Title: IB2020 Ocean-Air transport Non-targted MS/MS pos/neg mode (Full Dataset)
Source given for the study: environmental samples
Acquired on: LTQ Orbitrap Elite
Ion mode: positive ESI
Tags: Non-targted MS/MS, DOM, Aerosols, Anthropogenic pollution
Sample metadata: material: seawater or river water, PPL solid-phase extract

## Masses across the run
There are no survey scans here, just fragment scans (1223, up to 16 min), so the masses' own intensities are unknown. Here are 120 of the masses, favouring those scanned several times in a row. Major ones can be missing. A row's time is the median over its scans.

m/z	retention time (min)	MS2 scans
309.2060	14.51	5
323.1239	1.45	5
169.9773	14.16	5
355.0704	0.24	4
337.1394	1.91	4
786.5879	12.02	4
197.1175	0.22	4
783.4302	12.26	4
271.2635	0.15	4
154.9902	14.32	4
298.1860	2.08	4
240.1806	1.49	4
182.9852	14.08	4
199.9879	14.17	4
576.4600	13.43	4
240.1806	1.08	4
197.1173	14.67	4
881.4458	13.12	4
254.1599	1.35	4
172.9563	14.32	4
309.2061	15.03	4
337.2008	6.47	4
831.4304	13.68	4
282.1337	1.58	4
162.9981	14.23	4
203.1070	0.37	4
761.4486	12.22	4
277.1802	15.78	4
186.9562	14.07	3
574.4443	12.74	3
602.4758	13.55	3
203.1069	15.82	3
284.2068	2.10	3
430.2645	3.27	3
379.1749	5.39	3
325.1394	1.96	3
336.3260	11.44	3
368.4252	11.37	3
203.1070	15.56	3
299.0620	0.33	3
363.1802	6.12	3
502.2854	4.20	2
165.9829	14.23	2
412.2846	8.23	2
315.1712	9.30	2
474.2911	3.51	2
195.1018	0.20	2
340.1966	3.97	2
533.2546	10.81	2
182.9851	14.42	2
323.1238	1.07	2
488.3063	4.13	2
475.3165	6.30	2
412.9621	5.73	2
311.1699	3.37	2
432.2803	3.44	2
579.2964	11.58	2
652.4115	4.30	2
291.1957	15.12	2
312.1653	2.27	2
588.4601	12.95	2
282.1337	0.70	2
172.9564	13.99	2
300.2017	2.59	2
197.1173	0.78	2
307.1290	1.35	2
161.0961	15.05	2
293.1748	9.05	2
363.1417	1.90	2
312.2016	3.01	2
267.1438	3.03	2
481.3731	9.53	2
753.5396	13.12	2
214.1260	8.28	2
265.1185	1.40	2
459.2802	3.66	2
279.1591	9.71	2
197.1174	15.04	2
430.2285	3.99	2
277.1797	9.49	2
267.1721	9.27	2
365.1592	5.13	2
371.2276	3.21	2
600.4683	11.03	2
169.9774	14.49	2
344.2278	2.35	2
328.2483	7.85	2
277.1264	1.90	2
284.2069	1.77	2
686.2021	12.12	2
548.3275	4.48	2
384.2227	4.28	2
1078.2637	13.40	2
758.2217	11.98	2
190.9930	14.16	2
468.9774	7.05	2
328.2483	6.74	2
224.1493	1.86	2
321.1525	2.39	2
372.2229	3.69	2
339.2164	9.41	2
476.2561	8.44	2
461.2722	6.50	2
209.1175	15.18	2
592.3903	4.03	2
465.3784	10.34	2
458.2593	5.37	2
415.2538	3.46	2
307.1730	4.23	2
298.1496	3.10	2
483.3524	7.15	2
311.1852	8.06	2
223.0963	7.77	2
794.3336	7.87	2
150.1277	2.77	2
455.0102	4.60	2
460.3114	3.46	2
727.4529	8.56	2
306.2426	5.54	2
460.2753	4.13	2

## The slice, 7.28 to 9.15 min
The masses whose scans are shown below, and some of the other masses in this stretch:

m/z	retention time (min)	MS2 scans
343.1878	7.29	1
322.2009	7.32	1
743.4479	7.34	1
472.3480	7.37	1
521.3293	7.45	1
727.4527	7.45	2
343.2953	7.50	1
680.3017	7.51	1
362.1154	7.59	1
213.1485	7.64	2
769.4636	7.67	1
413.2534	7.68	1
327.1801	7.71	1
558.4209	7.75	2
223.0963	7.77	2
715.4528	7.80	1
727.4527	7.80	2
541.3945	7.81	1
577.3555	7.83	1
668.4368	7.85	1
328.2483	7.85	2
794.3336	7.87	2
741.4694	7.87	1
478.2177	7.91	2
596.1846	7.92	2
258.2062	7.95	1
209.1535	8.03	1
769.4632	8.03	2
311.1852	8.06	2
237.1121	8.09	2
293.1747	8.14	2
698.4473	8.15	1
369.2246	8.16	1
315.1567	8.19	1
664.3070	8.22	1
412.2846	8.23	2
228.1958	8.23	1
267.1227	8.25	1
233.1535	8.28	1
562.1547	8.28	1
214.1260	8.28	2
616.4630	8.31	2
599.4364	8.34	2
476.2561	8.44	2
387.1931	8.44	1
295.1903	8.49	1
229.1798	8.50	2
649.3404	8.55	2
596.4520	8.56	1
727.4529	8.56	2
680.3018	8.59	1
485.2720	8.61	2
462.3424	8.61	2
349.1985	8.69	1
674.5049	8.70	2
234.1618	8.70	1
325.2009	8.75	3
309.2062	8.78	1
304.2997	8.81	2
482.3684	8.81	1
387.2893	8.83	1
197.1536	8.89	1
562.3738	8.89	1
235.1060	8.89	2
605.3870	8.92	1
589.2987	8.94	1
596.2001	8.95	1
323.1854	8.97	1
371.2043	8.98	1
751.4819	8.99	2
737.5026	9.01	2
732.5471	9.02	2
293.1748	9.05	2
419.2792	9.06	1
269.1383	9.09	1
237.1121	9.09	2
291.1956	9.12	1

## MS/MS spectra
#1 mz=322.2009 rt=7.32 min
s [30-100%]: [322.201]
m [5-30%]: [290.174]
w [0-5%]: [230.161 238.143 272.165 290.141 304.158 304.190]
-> C18H28NO4+; most likely C18H27NO4 as [M+H]+. No structure assigned. (p = 0.89).
Ranked candidates for C18H27NO4 [M+H]+: CCCC(=C1C(=O)CC(C)(C)C(C(=O)OC)C1=O)N1CCCC1 (0.33) | CCCC(=O)C1=C(N2CCCC2)CC(C)(C)C(C(=O)OC)C1=O (0.08) | other (0.59)
Annotated peaks: m/z 322.201 precursor | m/z 304.190 C18H26NO3+ (H2O lost) | m/z 290.174 C17H24NO3+ (CH4O lost) | m/z 272.165 C17H22NO2+ | m/z 238.143 C13H20NO3+ (C5H8O lost)

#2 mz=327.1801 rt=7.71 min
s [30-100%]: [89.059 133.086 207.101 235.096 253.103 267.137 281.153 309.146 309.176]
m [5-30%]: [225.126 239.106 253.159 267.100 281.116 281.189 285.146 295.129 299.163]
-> Best ion formula, uncertain: C17H27O6+. This scan alone may not settle the call.

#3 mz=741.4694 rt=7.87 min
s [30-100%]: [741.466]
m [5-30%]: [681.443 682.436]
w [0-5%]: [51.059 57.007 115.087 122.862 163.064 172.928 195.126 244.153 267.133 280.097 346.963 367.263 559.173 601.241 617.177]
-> Best ion formula, uncertain: C45H66NaO7+. This scan alone may not settle the call.

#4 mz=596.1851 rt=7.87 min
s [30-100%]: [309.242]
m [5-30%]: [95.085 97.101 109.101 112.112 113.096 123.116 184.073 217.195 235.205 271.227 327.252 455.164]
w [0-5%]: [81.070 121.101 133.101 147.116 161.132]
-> Neutral losses: C2H8NO4P to 455.164. Fragments with one fitting formula: 123.116 C9H15+, 113.096 C7H13O+, 112.112 C7H14N+, 109.101 C8H13+, 97.101 C7H13+, 95.085 C7H11+. No confident formula. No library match.

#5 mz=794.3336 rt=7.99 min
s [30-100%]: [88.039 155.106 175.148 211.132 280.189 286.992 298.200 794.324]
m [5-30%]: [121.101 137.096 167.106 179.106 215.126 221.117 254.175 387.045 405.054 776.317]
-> Fragments with one fitting formula: 167.106 C10H15O2+, 155.106 C9H15O2+, 137.096 C9H13O+, 121.101 C9H13+, 88.039 C3H6NO2+. No confident formula. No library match.

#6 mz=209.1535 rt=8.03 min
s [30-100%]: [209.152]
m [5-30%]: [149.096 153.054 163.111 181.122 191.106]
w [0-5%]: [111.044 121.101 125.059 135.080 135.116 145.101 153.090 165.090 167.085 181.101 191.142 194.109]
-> Composition C13H21O2+; not identified further. (p = 0.99).
Annotated peaks: m/z 209.152 precursor | m/z 191.142 C13H19O+ (H2O lost) | m/z 181.122 C11H17O2+ (C2H4 lost) | m/z 165.090 C10H13O2+ (C3H8 lost) | m/z 163.111 C11H15O+ (C2H6O lost) | m/z 153.090 C9H13O2+ (C4H8 lost) | m/z 149.096 C10H13O+ (C3H8O lost) | m/z 145.101 C11H13+ | m/z 135.116 C10H15+ (C3H6O2 lost) | m/z 135.080 C9H11O+ (C4H10O lost) | m/z 125.059 C7H9O2+ (C6H12 lost) | m/z 121.101 C9H13+ (C4H8O2 lost) | m/z 111.044 C6H7O2+ (C7H14 lost)

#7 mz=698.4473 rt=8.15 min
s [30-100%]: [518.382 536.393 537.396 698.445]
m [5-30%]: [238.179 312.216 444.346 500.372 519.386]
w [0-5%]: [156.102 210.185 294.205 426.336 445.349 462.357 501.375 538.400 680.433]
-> Neutral losses: C6H10O5 to 536.393, C6H12O6 to 518.382. Fragments with one fitting formula: 156.102 C8H14NO2+. No confident formula. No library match.

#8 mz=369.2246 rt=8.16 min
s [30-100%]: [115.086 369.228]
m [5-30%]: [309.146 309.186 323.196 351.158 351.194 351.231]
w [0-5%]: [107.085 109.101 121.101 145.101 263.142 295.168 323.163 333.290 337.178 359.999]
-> Fragments with one fitting formula: 145.101 C11H13+, 121.101 C9H13+, 115.086 C5H11N2O+, 109.101 C8H13+, 107.085 C8H11+. No confident formula. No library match.

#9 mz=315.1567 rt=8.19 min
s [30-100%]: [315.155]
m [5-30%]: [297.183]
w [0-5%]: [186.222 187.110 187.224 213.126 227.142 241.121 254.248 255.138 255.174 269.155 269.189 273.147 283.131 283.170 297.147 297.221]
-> Composition C17H24NaO4+; not identified further. Another ion of the same compound would help confirm this.

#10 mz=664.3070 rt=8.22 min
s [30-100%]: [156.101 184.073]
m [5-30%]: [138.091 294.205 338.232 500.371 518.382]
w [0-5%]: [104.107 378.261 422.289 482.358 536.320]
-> Fragments with one fitting formula: 156.101 C8H14NO2+, 138.091 C8H12NO+. No confident formula. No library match.

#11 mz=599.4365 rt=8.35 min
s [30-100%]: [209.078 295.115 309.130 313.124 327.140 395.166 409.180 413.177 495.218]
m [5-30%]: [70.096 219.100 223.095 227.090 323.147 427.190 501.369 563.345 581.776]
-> Best ion formula, uncertain: C30H63O11+. This scan alone may not settle the call.

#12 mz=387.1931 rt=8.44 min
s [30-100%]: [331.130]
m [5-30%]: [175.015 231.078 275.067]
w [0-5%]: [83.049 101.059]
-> Best ion formula, uncertain: C21H32KO4+. Another ion of the same compound would help confirm this. (p = 0.65).
Annotated peaks: m/z 331.130 C17H24KO4+ (C4H8 lost) | m/z 275.067 C13H16KO4+ | m/z 231.078 C12H16KO2+ | m/z 175.015 C8H8KO2+

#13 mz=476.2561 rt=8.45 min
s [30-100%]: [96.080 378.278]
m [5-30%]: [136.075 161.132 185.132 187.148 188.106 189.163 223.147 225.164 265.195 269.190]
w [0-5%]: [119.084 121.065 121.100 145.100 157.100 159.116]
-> Neutral losses: H3PO4 to 378.278. Fragments with one fitting formula: 161.132 C12H17+, 136.075 C8H10NO+, 96.080 C6H10N+. No confident formula. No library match.

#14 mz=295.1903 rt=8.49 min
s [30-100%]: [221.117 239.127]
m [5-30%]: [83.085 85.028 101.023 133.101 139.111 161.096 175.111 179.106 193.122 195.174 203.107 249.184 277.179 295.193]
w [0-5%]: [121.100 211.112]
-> C17H27O4+; most likely C17H26O4 as [M+H]+. No structure assigned. (p = 0.85).
Annotated peaks: m/z 277.179 C17H25O3+ (H2O lost) | m/z 249.184 C16H25O2+ (CH2O2 lost) | m/z 239.127 C13H19O4+ (C4H8 lost) | m/z 221.117 C13H17O3+ (C4H10O lost) | m/z 211.112 C15H15O+ | m/z 195.174 C13H23O+ | m/z 193.122 C12H17O2+ | m/z 179.106 C11H15O2+ | m/z 175.111 C12H15O+ | m/z 161.096 C11H13O+ | m/z 139.111 C9H15O+ | m/z 133.101 C10H13+ | m/z 121.100 C9H13+ | m/z 101.023 C4H5O3+ | m/z 85.028 C4H5O2+ | m/z 83.085 C6H11+

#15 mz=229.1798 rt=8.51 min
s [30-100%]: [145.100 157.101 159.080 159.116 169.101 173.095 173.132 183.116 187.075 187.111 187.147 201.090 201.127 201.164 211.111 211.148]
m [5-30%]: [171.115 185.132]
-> Composition C13H25O3+; not identified further. This scan alone may not settle the call.

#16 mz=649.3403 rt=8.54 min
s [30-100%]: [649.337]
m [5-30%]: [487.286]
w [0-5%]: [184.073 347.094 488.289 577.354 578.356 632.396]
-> C29H54NaO14+; most likely C29H54O14 as [M+Na]+. No structure assigned. (p = 0.97). Likely class: Glycerolipids.
Annotated peaks: m/z 649.337 precursor | m/z 577.354 C27H54NaO11+ (C2O3 lost) | m/z 487.286 C23H44NaO9+ | m/z 347.094 C12H20NaO10+

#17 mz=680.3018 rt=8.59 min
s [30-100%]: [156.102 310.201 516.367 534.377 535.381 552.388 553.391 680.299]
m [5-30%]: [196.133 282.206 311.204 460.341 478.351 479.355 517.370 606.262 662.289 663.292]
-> Neutral losses: H2O to 662.289. Fragments with one fitting formula: 156.102 C8H14NO2+. No confident formula. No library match.

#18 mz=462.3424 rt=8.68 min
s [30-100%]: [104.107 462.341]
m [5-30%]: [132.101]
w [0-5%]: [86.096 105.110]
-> Tentatively LDGCC 14:0, CCCCCCCCCCCCCC(=O)OCC(O)COC(OCC[N+](C)(C)C)C(=O)[O-] or a related isomer (C24H47NO7, [M+H]+). (p = 0.63).
Annotated peaks: m/z 462.341 precursor | m/z 132.101 C6H14NO2+ | m/z 104.107 C5H14NO+

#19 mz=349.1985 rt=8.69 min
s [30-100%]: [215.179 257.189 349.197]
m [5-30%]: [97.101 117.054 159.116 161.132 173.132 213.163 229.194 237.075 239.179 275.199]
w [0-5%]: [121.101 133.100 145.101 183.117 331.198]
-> Best ion formula, uncertain: C18H30NaO5+. This scan alone may not settle the call. (p = 0.72).
Annotated peaks: m/z 349.197 precursor | m/z 275.199 C18H27O2+ | m/z 257.189 C18H25O+ | m/z 229.194 C17H25+ | m/z 215.179 C16H23+ | m/z 213.163 C16H21+ | m/z 183.117 C14H15+ | m/z 173.132 C13H17+ | m/z 161.132 C12H17+ | m/z 159.116 C12H15+ | m/z 145.101 C11H13+ | m/z 133.100 C10H13+ | m/z 121.101 C9H13+ | m/z 117.054 C5H9O3+ | m/z 97.101 C7H13+

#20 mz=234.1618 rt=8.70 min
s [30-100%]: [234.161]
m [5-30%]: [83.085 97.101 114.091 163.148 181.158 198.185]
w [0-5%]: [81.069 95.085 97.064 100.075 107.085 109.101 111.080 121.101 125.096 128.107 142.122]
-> Best ion formula, uncertain: C12H25ClNO+. (p = 0.79).
Annotated peaks: m/z 234.161 precursor | m/z 198.185 C12H24NO+ (HCl lost) | m/z 142.122 C8H16NO+ (C4H9Cl lost) | m/z 128.107 C7H14NO+ | m/z 125.096 C8H13O+ | m/z 121.101 C9H13+ | m/z 114.091 C6H12NO+ | m/z 111.080 C7H11O+ | m/z 109.101 C8H13+ | m/z 107.085 C8H11+ | m/z 100.075 C5H10NO+ | m/z 97.101 C7H13+ | m/z 97.064 C6H9O+ | m/z 95.085 C7H11+ | m/z 83.085 C6H11+ | m/z 81.069 C6H9+

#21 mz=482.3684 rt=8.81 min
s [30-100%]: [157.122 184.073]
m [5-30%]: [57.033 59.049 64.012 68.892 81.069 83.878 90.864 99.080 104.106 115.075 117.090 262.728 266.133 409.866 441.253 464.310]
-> Fragments with one fitting formula: 157.122 C9H17O2+, 117.090 C6H13O2+, 115.075 C6H11O2+, 104.106 C5H14NO+, 99.080 C6H11O+, 59.049 C3H7O+, 57.033 C3H5O+. No confident formula. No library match.

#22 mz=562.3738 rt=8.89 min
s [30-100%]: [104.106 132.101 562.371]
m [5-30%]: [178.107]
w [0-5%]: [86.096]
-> Best ion formula, uncertain: C32H52NO7+. (p = 0.85).
Annotated peaks: m/z 562.371 precursor | m/z 178.107 C7H16NO4+ | m/z 132.101 C6H14NO2+ | m/z 104.106 C5H14NO+

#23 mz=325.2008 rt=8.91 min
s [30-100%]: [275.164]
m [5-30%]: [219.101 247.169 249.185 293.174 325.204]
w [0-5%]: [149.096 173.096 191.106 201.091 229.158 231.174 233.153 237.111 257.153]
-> C18H29O5+; most likely C18H28O5 as [M+H]+. No structure assigned. (p = 0.89).
Annotated peaks: m/z 293.174 C17H25O4+ (CH4O lost) | m/z 275.164 C17H23O3+ | m/z 249.185 C16H25O2+ (C2H4O3 lost) | m/z 247.169 C16H23O2+ (C2H6O3 lost)

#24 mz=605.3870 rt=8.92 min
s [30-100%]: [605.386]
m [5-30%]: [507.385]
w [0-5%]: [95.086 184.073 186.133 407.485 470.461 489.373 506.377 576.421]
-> Composition C29H58NaO11+; not identified further. Another ion of the same compound would help confirm this.

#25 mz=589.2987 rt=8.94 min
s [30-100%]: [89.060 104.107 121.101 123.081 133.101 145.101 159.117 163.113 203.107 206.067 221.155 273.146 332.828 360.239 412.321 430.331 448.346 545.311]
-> Best ion formula, uncertain: C30H46NaO10+. This scan alone may not settle the call.

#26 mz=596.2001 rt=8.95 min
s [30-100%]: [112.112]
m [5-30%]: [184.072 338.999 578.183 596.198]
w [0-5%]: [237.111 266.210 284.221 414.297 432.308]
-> Fragments with one fitting formula: 112.112 C7H14N+. Tentative formulas, best first: C31H31N3NaO8+, score 0.24. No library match.

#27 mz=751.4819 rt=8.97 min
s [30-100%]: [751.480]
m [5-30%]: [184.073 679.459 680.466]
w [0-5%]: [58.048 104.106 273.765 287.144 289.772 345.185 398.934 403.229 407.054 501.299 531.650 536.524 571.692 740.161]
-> Best ion formula, uncertain: C44H68N2O6P+. This scan alone may not settle the call. (p = 0.74).
Annotated peaks: m/z 751.480 precursor | m/z 680.466 C41H65N2O4P+• | m/z 679.459 C41H64N2O4P+ (C3H4O2 lost) | m/z 345.185 C24H25O2+ | m/z 184.073 C5H15NO4P+ | m/z 104.106 C5H14NO+

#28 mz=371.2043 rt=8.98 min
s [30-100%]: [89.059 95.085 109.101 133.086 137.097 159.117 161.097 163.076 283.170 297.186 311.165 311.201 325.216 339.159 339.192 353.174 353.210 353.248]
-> Fragments with one fitting formula: 133.086 C6H13O3+, 109.101 C8H13+, 95.085 C7H11+, 89.059 C4H9O2+. Commonly read as 133.086 (polyethylene glycol unit), 89.059 (polyethylene glycol unit), though other structures fit. No confident formula. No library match.

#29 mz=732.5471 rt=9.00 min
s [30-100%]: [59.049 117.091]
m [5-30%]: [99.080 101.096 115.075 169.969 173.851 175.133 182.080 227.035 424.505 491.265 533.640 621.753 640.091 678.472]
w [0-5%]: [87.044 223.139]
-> PPG (12), CC(O)COC(C)COC(C)COC(C)COC(C)COC(C)COC(C)COC(C)COC(C)COC(C)COC(C)COC(C)CO; C36H74O13, [M+NH4]+. No standard was run. (p = 0.91). Likely class: Organooxygen compounds.
Ranked candidates for C36H74O13 [M+NH4]+: PPG (12), CC(O)COC(C)COC(C)COC(C)COC(C)COC(C)COC(C)COC(C)COC(C)COC(C)COC(C)COC(C)CO (0.91) | other (0.09)
Annotated peaks: m/z 182.080 C9H12NO3+ | m/z 175.133 C9H19O3+ | m/z 117.091 C6H13O2+ | m/z 115.075 C6H11O2+ | m/z 101.096 C6H13O+ | m/z 99.080 C6H11O+ | m/z 87.044 C4H7O2+ | m/z 59.049 C3H7O+

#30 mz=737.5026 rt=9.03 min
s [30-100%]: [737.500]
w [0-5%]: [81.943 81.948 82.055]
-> Appears at about the same time as scan 29, and together they fit one molecule, C36H74O13, as [M+NH4]+ there and [M+Na]+ here. That would make the ion C36H74NaO13+.

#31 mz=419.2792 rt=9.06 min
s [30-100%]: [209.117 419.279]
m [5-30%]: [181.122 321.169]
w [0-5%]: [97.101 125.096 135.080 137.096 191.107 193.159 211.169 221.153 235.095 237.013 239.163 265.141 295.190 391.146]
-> [M+H]+ of C25H38O5; probably smenopyrone, CCc1oc(C(C)C(O)C(C)C2=C(C)C(=O)C(C)C(C(C)CC)O2)c(C)c(=O)c1C or a near isomer. (p = 0.77). Likely class: Prenol lipids.
Ranked candidates for C25H38O5 [M+H]+: smenopyrone, CCc1oc(C(C)C(O)C(C)C2=C(C)C(=O)C(C)C(C(C)CC)O2)c(C)c(=O)c1C (0.39) | other (0.61)
Annotated peaks: m/z 419.279 precursor | m/z 321.169 C18H25O5+ (C7H14 lost) | m/z 221.153 C14H21O2+ | m/z 211.169 C13H23O2+ | m/z 209.117 C12H17O3+ | m/z 191.107 C12H15O2+ | m/z 181.122 C11H17O2+ | m/z 137.096 C9H13O+ | m/z 135.080 C9H11O+ | m/z 125.096 C8H13O+ | m/z 97.101 C7H13+

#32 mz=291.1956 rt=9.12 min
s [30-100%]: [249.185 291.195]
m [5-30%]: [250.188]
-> Likely Octinoxate, CCCCC(CC)COC(=O)C=Cc1ccc(OC)cc1 (C18H26O3, [M+H]+). This scan alone may not settle the call. (p = 0.83).
Ranked candidates for C18H26O3 [M+H]+: Octinoxate, CCCCC(CC)COC(=O)C=Cc1ccc(OC)cc1 (0.83) | COc1cc(C)c(OC(C)=O)c2c1C(C)CCC2C(C)C (0.04) | other (0.13)
Annotated peaks: m/z 291.195 precursor | m/z 249.185 C16H25O2+ (C2H2O lost)

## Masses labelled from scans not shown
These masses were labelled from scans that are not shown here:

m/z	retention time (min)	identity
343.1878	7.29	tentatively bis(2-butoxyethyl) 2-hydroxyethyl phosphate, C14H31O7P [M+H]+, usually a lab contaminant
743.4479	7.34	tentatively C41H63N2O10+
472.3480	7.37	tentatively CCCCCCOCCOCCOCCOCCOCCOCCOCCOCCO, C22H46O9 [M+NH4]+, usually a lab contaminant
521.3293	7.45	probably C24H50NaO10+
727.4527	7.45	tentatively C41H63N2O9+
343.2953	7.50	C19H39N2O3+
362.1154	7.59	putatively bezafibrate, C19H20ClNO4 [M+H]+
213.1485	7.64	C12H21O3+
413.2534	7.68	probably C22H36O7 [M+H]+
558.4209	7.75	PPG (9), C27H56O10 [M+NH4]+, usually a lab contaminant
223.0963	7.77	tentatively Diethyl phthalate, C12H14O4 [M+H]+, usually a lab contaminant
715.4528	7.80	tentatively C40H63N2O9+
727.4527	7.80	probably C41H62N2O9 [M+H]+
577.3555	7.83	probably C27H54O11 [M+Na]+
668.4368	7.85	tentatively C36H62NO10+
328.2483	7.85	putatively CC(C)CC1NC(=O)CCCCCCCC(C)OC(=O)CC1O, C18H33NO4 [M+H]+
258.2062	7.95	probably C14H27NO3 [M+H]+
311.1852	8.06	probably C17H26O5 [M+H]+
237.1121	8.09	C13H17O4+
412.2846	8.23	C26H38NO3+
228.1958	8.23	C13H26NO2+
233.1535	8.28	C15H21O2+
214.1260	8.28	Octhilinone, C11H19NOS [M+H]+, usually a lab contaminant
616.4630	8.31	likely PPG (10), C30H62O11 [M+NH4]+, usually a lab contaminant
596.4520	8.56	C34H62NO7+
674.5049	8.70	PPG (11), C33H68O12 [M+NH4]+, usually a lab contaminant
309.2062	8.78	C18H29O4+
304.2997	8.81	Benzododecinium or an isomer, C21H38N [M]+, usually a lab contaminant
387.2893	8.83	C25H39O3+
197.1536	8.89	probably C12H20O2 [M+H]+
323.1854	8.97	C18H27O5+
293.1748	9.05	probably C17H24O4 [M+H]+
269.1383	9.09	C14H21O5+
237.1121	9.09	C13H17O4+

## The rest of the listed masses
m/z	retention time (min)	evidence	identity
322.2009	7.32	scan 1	probably C18H27NO4 [M+H]+
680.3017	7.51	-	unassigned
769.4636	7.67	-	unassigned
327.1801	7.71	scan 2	tentatively C17H27O6+
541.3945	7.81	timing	probably [M+H]+ of the molecule that gives 558.4209 (PPG (9)), usually a lab contaminant
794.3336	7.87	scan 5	unassigned
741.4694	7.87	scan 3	tentatively C45H66NaO7+
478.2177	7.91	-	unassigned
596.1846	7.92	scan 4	unassigned
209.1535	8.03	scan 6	C13H21O2+
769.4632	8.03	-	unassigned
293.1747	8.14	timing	probably [M+H-H2O]+ of the molecule that gives 311.1852 (C17H26O5)
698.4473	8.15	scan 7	unassigned
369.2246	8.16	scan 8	unassigned
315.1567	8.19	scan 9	probably C17H24NaO4+
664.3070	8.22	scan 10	unassigned
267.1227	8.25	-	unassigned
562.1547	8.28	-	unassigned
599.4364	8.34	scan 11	tentatively C30H63O11+
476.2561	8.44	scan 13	unassigned
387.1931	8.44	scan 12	tentatively C21H32KO4+
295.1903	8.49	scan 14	probably C17H26O4 [M+H]+
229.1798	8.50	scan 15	probably C13H25O3+
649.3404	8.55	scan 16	probably C29H54O14 [M+Na]+
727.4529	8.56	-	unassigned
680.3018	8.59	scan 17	unassigned
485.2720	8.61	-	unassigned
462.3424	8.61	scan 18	tentatively LDGCC 14:0 or an isomer, C24H47NO7 [M+H]+
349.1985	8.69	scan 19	tentatively C18H30NaO5+
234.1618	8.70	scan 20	tentatively C12H25ClNO+
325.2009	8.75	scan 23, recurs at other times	probably C18H28O5 [M+H]+ (perhaps background, or a peak's tail)
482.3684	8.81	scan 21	unassigned
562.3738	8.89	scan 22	tentatively C32H52NO7+
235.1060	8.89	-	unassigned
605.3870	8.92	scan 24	probably C29H58NaO11+
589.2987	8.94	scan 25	tentatively C30H46NaO10+
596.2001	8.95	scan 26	unassigned
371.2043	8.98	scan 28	unassigned
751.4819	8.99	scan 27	tentatively C44H68N2O6P+
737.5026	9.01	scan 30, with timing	probably [M+Na]+ of the molecule that gives 732.5471 (PPG (12)), usually a lab contaminant
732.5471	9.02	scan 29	PPG (12), C36H74O13 [M+NH4]+, usually a lab contaminant
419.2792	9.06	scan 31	likely smenopyrone or an isomer, C25H38O5 [M+H]+
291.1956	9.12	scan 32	likely Octinoxate, C18H26O3 [M+H]+, usually a lab contaminant

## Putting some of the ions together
- At 7.75 min, 2 masses probably come from one molecule, PPG (9) (C27H56O10), usually a lab contaminant: 558.4209 [M+NH4]+ and 541.3945 [M+H]+.
- At 8.06 min, 2 masses probably come from one molecule, C17H26O5: 311.1852 [M+H]+ and 293.1747 [M+H-H2O]+.
- At 9.02 min, 2 masses probably come from one molecule, PPG (12) (C36H74O13), usually a lab contaminant: 732.5471 [M+NH4]+ and 737.5026 [M+Na]+.